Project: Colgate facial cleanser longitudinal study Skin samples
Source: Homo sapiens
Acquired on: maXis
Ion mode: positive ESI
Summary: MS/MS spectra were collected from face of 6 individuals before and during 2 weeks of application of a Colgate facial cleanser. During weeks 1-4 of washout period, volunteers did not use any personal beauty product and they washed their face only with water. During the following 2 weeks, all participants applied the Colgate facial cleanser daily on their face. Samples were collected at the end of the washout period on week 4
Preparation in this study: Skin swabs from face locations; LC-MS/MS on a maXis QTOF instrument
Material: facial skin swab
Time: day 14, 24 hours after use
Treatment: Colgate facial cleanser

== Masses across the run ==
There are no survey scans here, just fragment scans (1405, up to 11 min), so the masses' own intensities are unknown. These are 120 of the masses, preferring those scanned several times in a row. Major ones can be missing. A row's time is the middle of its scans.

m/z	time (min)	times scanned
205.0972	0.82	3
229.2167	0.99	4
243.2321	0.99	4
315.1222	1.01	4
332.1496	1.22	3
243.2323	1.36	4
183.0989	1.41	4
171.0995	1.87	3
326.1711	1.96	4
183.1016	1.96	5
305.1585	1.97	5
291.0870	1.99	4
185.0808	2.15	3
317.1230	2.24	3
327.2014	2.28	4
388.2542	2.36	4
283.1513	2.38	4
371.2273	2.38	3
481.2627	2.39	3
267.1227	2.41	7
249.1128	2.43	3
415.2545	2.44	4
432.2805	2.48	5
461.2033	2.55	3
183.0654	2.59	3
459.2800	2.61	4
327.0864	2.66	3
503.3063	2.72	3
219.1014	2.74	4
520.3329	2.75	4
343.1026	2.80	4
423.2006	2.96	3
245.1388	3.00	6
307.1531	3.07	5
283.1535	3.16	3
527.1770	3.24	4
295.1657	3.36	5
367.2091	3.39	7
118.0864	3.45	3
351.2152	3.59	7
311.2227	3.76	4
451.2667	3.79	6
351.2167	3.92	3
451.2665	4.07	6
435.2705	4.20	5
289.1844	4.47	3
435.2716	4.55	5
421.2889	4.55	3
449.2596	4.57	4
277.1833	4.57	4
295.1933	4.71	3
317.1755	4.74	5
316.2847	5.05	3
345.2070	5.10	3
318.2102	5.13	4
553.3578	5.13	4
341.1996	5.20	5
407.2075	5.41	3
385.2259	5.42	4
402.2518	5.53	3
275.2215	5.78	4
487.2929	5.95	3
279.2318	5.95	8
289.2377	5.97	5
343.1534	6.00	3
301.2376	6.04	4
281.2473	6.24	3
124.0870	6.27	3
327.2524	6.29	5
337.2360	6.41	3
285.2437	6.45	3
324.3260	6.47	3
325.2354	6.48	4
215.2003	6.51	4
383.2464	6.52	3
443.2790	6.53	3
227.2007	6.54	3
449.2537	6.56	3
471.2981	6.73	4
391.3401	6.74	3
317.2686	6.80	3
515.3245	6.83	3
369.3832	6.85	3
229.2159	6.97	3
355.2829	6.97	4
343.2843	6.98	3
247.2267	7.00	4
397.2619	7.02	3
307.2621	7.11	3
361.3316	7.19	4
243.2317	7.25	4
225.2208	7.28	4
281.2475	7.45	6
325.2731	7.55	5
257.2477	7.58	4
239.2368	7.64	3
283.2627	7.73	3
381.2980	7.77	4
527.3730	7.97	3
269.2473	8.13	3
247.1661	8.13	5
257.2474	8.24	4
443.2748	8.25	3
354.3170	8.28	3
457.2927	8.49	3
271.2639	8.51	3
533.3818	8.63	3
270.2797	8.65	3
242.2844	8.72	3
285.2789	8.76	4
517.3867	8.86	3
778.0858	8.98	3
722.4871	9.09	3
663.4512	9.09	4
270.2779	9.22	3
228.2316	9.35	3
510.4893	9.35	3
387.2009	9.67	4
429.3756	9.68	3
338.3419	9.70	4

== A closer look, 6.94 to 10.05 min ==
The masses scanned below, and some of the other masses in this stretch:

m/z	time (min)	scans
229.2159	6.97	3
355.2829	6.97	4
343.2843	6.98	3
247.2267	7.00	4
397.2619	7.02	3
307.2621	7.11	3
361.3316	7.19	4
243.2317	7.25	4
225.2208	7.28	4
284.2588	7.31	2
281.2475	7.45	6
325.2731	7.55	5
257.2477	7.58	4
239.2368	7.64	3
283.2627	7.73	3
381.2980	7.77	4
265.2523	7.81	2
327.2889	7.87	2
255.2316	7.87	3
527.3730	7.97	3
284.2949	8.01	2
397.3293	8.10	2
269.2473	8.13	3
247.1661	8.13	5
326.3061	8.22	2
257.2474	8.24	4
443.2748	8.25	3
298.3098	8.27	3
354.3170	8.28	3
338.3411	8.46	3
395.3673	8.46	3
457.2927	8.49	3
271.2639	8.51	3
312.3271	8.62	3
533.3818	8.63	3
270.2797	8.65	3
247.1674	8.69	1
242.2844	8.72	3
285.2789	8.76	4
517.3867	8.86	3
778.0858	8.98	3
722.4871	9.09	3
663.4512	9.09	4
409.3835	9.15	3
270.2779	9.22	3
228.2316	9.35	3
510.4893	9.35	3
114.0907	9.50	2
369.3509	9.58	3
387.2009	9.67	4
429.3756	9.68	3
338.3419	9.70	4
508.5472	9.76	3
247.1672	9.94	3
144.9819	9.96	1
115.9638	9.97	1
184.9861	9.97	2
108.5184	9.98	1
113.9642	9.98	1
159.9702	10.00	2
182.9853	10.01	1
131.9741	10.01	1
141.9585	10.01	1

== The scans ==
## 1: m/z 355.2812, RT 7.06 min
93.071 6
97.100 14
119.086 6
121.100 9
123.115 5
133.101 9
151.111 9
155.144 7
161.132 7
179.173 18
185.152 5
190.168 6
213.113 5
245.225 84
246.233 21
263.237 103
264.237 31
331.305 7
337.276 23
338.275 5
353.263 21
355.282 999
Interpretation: Ion formula C21H39O4+; adduct and structure open. (p = 1.00).
Peak assignments: m/z 355.282 precursor; m/z 337.276 C21H37O3+ loss of H2O; m/z 263.237 C18H31O+ loss of C3H8O3; m/z 245.225 C18H29+; m/z 213.113 C11H17O4+ loss of C10H22; m/z 185.152 C11H21O2+ loss of C10H18O2; m/z 161.132 C12H17+; m/z 155.144 C10H19O+; m/z 151.111 C10H15O+; m/z 133.101 C10H13+; m/z 121.100 C9H13+; m/z 119.086 C9H11+

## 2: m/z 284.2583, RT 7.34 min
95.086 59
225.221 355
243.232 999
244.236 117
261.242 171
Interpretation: Ion formula C17H34NO2+; adduct and structure open. (p = 0.94).
Peak assignments: m/z 243.232 C15H31O2+ loss of C2H3N; m/z 225.221 C15H29O+ loss of C2H5NO; m/z 95.086 C7H11+ loss of C10H23NO2

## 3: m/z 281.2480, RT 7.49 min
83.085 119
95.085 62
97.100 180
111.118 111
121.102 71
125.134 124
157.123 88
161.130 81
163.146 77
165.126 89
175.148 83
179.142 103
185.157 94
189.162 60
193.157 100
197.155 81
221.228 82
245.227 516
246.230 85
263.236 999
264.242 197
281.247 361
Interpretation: Ion formula C18H33O2+; adduct and structure open. (p = 1.00).
Peak assignments: m/z 281.247 precursor; m/z 263.236 C18H31O+ loss of H2O; m/z 245.227 C18H29+ loss of 2 H2O; m/z 221.228 C16H29+ loss of C2H4O2; m/z 193.157 C13H21O+ loss of C5H12O; m/z 179.142 C12H19O+ loss of C6H14O; m/z 165.126 C11H17O+ loss of C7H16O; m/z 157.123 C9H17O2+ loss of C9H16; m/z 121.102 C9H13+ loss of C9H20O2; m/z 111.118 C8H15+ loss of C10H18O2; m/z 97.100 C7H13+ loss of C11H20O2; m/z 95.085 C7H11+ loss of C11H22O2; m/z 83.085 C6H11+ loss of C12H22O2

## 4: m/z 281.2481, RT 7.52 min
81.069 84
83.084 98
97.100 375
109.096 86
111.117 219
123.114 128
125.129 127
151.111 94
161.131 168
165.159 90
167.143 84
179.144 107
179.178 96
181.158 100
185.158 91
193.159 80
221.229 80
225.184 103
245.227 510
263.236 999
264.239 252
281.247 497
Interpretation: Ion formula C18H33O2+; adduct and structure open. (p = 1.00).
Peak assignments: m/z 281.247 precursor; m/z 263.236 C18H31O+ loss of H2O; m/z 245.227 C18H29+ loss of 2 H2O; m/z 225.184 C14H25O2+ loss of C4H8; m/z 193.159 C13H21O+ loss of C5H12O; m/z 181.158 C12H21O+ loss of C6H12O; m/z 179.178 C13H23+ loss of C5H10O2; m/z 167.143 C11H19O+ loss of C7H14O; m/z 151.111 C10H15O+ loss of C8H18O; m/z 111.117 C8H15+ loss of C10H18O2; m/z 97.100 C7H13+ loss of C11H20O2; m/z 81.069 C6H9+

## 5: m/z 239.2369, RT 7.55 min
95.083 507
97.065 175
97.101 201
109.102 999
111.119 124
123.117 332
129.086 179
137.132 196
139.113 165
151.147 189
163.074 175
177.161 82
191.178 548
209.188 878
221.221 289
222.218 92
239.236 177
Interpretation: Ion formula C16H31O+; adduct and structure open. (p = 1.00).
Peak assignments: m/z 239.236 precursor; m/z 209.188 C14H25O+ loss of C2H6; m/z 191.178 C14H23+; m/z 151.147 C11H19+ loss of C5H12O; m/z 137.132 C10H17+ loss of C6H14O; m/z 123.117 C9H15+ loss of C7H16O; m/z 109.102 C8H13+ loss of C8H18O; m/z 97.101 C7H13+ loss of C9H18O; m/z 97.065 C6H9O+ loss of C10H22

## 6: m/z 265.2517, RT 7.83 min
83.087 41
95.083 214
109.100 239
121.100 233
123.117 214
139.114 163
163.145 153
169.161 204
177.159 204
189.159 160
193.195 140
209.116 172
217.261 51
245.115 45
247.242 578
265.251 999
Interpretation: Ion formula C18H33O+; adduct and structure open. (p = 1.00).
Peak assignments: m/z 265.251 precursor; m/z 247.242 C18H31+ loss of H2O; m/z 193.195 C14H25+ loss of C4H8O; m/z 123.117 C9H15+ loss of C9H18O; m/z 121.100 C9H13+ loss of C9H20O; m/z 109.100 C8H13+ loss of C10H20O

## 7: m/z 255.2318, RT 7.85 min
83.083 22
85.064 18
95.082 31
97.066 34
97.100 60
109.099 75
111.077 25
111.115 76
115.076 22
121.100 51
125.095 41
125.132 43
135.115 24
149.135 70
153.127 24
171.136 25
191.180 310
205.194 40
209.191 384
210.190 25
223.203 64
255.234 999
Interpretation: Ion formula C16H31O2+; adduct and structure open. (p = 1.00). Likely class: Fatty Acyls.
Peak assignments: m/z 255.234 precursor; m/z 223.203 C15H27O+ loss of CH4O; m/z 209.191 C14H25O+ loss of C2H6O; m/z 205.194 C15H25+; m/z 191.180 C14H23+; m/z 153.127 C10H17O+ loss of C6H14O; m/z 125.132 C9H17+ loss of C7H14O2; m/z 125.095 C8H13O+ loss of C8H18O; m/z 121.100 C9H13+; m/z 115.076 C6H11O2+ loss of C10H20; m/z 97.100 C7H13+ loss of C9H18O2; m/z 85.064 C5H9O+ loss of C11H22O

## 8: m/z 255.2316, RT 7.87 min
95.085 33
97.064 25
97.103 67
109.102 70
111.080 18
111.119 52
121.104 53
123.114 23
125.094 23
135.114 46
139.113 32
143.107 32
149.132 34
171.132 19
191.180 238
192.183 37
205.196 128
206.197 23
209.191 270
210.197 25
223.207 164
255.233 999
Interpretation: Ion formula C16H31O2+; adduct and structure open. (p = 1.00).
Peak assignments: m/z 255.233 precursor; m/z 223.207 C15H27O+ loss of CH4O; m/z 209.191 C14H25O+ loss of C2H6O; m/z 205.196 C15H25+; m/z 191.180 C14H23+; m/z 143.107 C8H15O2+ loss of C8H16; m/z 139.113 C9H15O+ loss of C7H16O; m/z 111.080 C7H11O+ loss of C9H20O; m/z 109.102 C8H13+ loss of C8H18O2; m/z 97.064 C6H9O+ loss of C10H22O; m/z 95.085 C7H11+ loss of C9H20O2

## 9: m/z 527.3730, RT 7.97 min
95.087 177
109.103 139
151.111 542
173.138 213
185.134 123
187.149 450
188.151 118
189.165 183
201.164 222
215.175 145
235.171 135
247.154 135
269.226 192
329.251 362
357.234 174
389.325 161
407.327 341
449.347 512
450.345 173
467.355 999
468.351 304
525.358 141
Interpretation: Ion formula C33H51O5+; adduct and structure open. (p = 0.99).
Candidates for C33H50O5 [M+H]+, with the chance of each: COC(=O)C12CCC3(C)C(=CCC4C5(C)CCC(=O)C(C)(C)C5CCC43C)C1CC(C)(C)C(OC(C)=O)C2 0.06; COC(=O)C12CCC(C)=C(C=CC34OC3(C)CCC3C(C)(C)C(OC(C)=O)CCC34C)C1CC(C)(C)CC2 0.05; other 0.89
Peak assignments: m/z 467.355 C31H47O3+ loss of C2H4O2; m/z 407.327 C29H43O+ loss of C4H8O4; m/z 389.325 C22H45O5+ loss of C11H6; m/z 269.226 C20H29+; m/z 247.154 C12H23O5+; m/z 201.164 C15H21+; m/z 187.149 C14H19+; m/z 151.111 C10H15O+

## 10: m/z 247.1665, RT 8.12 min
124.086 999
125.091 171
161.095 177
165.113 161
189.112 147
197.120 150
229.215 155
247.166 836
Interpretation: Ion formula C12H19N6+; adduct and structure open. (p = 0.92).
Peak assignments: m/z 247.166 precursor; m/z 189.112 C10H13N4+ loss of C2H6N2; m/z 165.113 C8H13N4+ loss of C4H6N2; m/z 124.086 C6H10N3+ loss of C6H9N3

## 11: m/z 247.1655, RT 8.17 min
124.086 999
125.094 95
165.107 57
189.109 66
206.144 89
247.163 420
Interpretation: Ion formula C12H19N6+; adduct and structure open. (p = 0.92).
Peak assignments: m/z 124.086 C6H10N3+ loss of C6H9N3

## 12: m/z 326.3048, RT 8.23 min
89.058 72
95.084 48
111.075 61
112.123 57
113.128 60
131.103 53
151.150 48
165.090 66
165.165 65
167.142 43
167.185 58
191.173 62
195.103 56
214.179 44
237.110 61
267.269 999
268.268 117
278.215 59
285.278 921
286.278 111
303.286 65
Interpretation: Ion formula C20H40NO2+; adduct and structure open. (p = 0.97).
Peak assignments: m/z 285.278 C18H37O2+ loss of C2H3N; m/z 267.269 C18H35O+ loss of C2H5NO; m/z 214.179 C12H24NO2+ loss of C8H16; m/z 167.142 C11H19O+ loss of C9H21NO; m/z 95.084 C7H11+

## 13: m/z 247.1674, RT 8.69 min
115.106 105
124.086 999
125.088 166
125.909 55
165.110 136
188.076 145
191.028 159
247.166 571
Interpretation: Ion formula C12H19N6+; adduct and structure open. (p = 0.92).
Peak assignments: m/z 247.166 precursor; m/z 124.086 C6H10N3+ loss of C6H9N3

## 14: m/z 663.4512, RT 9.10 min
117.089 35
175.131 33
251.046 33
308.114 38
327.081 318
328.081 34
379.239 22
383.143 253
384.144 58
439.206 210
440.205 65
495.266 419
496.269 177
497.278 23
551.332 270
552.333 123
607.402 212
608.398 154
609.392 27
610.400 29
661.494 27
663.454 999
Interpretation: Level 3: C42H63O4P | [M+H]+ | Tris(2,4-di-tert-butylphenyl)phosphate or isomer | CC(C)(C)c1ccc(OP(=O)(Oc2ccc(C(C)(C)C)cc2C(C)(C)C)Oc2ccc(C(C)(C)C)cc2C(C)(C)C)c(C(C)(C)C)c1.
Peak assignments: m/z 663.454 precursor; m/z 551.332 C34H48O4P+ loss of C8H16; m/z 497.278 C30H42O4P+ loss of C12H22; m/z 495.266 C30H40O4P+ loss of C12H24; m/z 439.206 C26H32O4P+; m/z 383.143 C22H24O4P+

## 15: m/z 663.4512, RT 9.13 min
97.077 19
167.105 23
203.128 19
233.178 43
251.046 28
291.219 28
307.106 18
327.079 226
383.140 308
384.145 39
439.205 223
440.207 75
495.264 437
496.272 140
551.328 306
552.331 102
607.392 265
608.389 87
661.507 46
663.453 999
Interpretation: Level 3: C42H63O4P | [M+H]+ | Tris(2,4-di-tert-butylphenyl)phosphate or isomer | O(c1ccc(C(C)(C)C)cc1C(C)(C)C)P(=O)(Oc1ccc(C(C)(C)C)cc1C(C)(C)C)Oc1ccc(C(C)(C)C)cc1C(C)(C)C.
Peak assignments: m/z 663.453 precursor; m/z 607.392 C38H56O4P+ loss of C4H8; m/z 551.328 C34H48O4P+ loss of C8H16; m/z 495.264 C30H40O4P+ loss of C12H24; m/z 439.205 C26H32O4P+; m/z 383.140 C22H24O4P+

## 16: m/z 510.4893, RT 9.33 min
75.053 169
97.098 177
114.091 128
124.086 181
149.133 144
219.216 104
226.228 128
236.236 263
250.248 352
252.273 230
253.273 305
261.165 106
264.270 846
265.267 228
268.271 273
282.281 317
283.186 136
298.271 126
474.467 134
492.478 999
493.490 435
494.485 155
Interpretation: Level 3: Cer 32:1;O2 | C32H63NO3 | [M+H]+. Sum composition; the individual chains are not resolved.
Peak assignments: m/z 492.478 C32H62NO2+ loss of H2O; m/z 474.467 C32H60NO+ loss of 2 H2O; m/z 264.270 C18H34N+; m/z 236.236 C16H30N+; m/z 149.133 C11H17+; m/z 114.091 C6H12NO+

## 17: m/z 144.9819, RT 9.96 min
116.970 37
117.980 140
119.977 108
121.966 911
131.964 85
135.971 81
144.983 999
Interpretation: Reads as inorganic or metal-containing ion. (p = 0.80)

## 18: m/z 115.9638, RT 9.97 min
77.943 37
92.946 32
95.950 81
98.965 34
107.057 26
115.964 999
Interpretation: Reads as inorganic or metal-containing ion. This scan alone may not settle the call. (p = 0.76)

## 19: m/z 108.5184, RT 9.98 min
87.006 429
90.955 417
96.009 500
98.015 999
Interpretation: Reads as inorganic or metal-containing ion. This scan alone may not settle the call. (p = 0.74)

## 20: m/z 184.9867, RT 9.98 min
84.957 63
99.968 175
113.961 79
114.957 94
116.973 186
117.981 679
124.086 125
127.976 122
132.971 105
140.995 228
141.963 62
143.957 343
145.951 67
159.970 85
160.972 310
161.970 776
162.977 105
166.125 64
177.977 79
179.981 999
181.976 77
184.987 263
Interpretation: Reads as inorganic or metal-containing ion. (p = 0.80)

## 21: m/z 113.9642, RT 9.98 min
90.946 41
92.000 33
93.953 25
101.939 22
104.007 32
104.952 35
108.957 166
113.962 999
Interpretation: Reads as inorganic or metal-containing ion. (p = 0.80)

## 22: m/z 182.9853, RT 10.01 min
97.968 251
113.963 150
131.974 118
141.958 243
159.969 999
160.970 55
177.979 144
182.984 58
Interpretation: Reads as inorganic or metal-containing ion. (p = 0.80)

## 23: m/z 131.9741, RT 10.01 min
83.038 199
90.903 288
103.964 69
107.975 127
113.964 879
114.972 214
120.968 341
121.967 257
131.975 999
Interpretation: Reads as inorganic or metal-containing ion. (p = 0.80)

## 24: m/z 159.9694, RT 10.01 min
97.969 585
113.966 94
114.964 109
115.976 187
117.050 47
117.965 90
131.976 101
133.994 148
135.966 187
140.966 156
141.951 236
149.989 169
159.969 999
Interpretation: Tentative composition C4H2NO4S+. This scan alone may not settle the call.

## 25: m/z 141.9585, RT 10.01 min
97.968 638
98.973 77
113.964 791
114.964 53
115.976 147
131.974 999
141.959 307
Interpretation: Reads as inorganic or metal-containing ion. (p = 0.80)

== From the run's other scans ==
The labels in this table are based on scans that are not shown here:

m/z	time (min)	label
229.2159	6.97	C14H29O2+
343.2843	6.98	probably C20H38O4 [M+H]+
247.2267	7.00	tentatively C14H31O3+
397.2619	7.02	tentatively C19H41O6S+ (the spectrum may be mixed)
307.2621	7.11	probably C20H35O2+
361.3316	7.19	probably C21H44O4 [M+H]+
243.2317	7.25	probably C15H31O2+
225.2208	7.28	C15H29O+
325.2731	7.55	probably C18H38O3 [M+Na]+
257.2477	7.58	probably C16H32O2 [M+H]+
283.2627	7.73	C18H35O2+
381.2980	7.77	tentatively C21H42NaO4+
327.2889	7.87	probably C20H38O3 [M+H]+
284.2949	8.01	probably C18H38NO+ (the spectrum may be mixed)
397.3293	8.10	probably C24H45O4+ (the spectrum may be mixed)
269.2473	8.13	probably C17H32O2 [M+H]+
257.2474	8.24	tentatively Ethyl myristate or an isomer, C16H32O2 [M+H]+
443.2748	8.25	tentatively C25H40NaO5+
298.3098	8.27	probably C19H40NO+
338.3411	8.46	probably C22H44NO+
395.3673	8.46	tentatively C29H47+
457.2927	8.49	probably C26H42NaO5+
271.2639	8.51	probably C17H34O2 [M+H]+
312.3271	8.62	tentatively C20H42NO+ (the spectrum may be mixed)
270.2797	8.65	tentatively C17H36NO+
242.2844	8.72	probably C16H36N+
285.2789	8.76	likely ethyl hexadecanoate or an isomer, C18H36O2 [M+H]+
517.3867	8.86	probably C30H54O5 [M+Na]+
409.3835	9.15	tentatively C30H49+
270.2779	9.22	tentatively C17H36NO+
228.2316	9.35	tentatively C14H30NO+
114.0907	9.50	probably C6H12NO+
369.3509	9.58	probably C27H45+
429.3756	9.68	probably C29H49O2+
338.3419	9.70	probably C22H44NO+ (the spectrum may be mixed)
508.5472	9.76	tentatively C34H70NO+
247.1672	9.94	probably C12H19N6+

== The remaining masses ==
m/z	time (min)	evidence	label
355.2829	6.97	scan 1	C21H39O4+
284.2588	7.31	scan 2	C17H34NO2+
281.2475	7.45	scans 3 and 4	C18H33O2+
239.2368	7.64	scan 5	C16H31O+
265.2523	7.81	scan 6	C18H33O+
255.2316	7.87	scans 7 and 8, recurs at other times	C16H31O2+ (perhaps background, or a peak's tail)
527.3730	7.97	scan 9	C33H51O5+
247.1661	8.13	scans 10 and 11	C12H19N6+
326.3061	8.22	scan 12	C20H40NO2+
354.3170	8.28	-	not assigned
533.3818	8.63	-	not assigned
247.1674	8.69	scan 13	C12H19N6+
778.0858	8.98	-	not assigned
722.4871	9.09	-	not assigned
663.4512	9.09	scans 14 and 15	tentatively Tris(2,4-di-tert-butylphenyl)phosphate or an isomer, C42H63O4P [M+H]+, usually a lab contaminant
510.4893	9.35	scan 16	Cer 32:1;O2, C32H63NO3 [M+H]+
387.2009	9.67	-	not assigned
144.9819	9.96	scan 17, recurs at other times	probably an inorganic or metal-containing ion (perhaps background, or a peak's tail)
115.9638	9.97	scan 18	probably an inorganic or metal-containing ion
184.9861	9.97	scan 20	probably an inorganic or metal-containing ion
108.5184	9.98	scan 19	probably an inorganic or metal-containing ion
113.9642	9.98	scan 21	probably an inorganic or metal-containing ion
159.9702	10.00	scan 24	tentatively C4H2NO4S+
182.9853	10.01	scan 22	probably an inorganic or metal-containing ion
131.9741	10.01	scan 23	probably an inorganic or metal-containing ion
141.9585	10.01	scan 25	probably an inorganic or metal-containing ion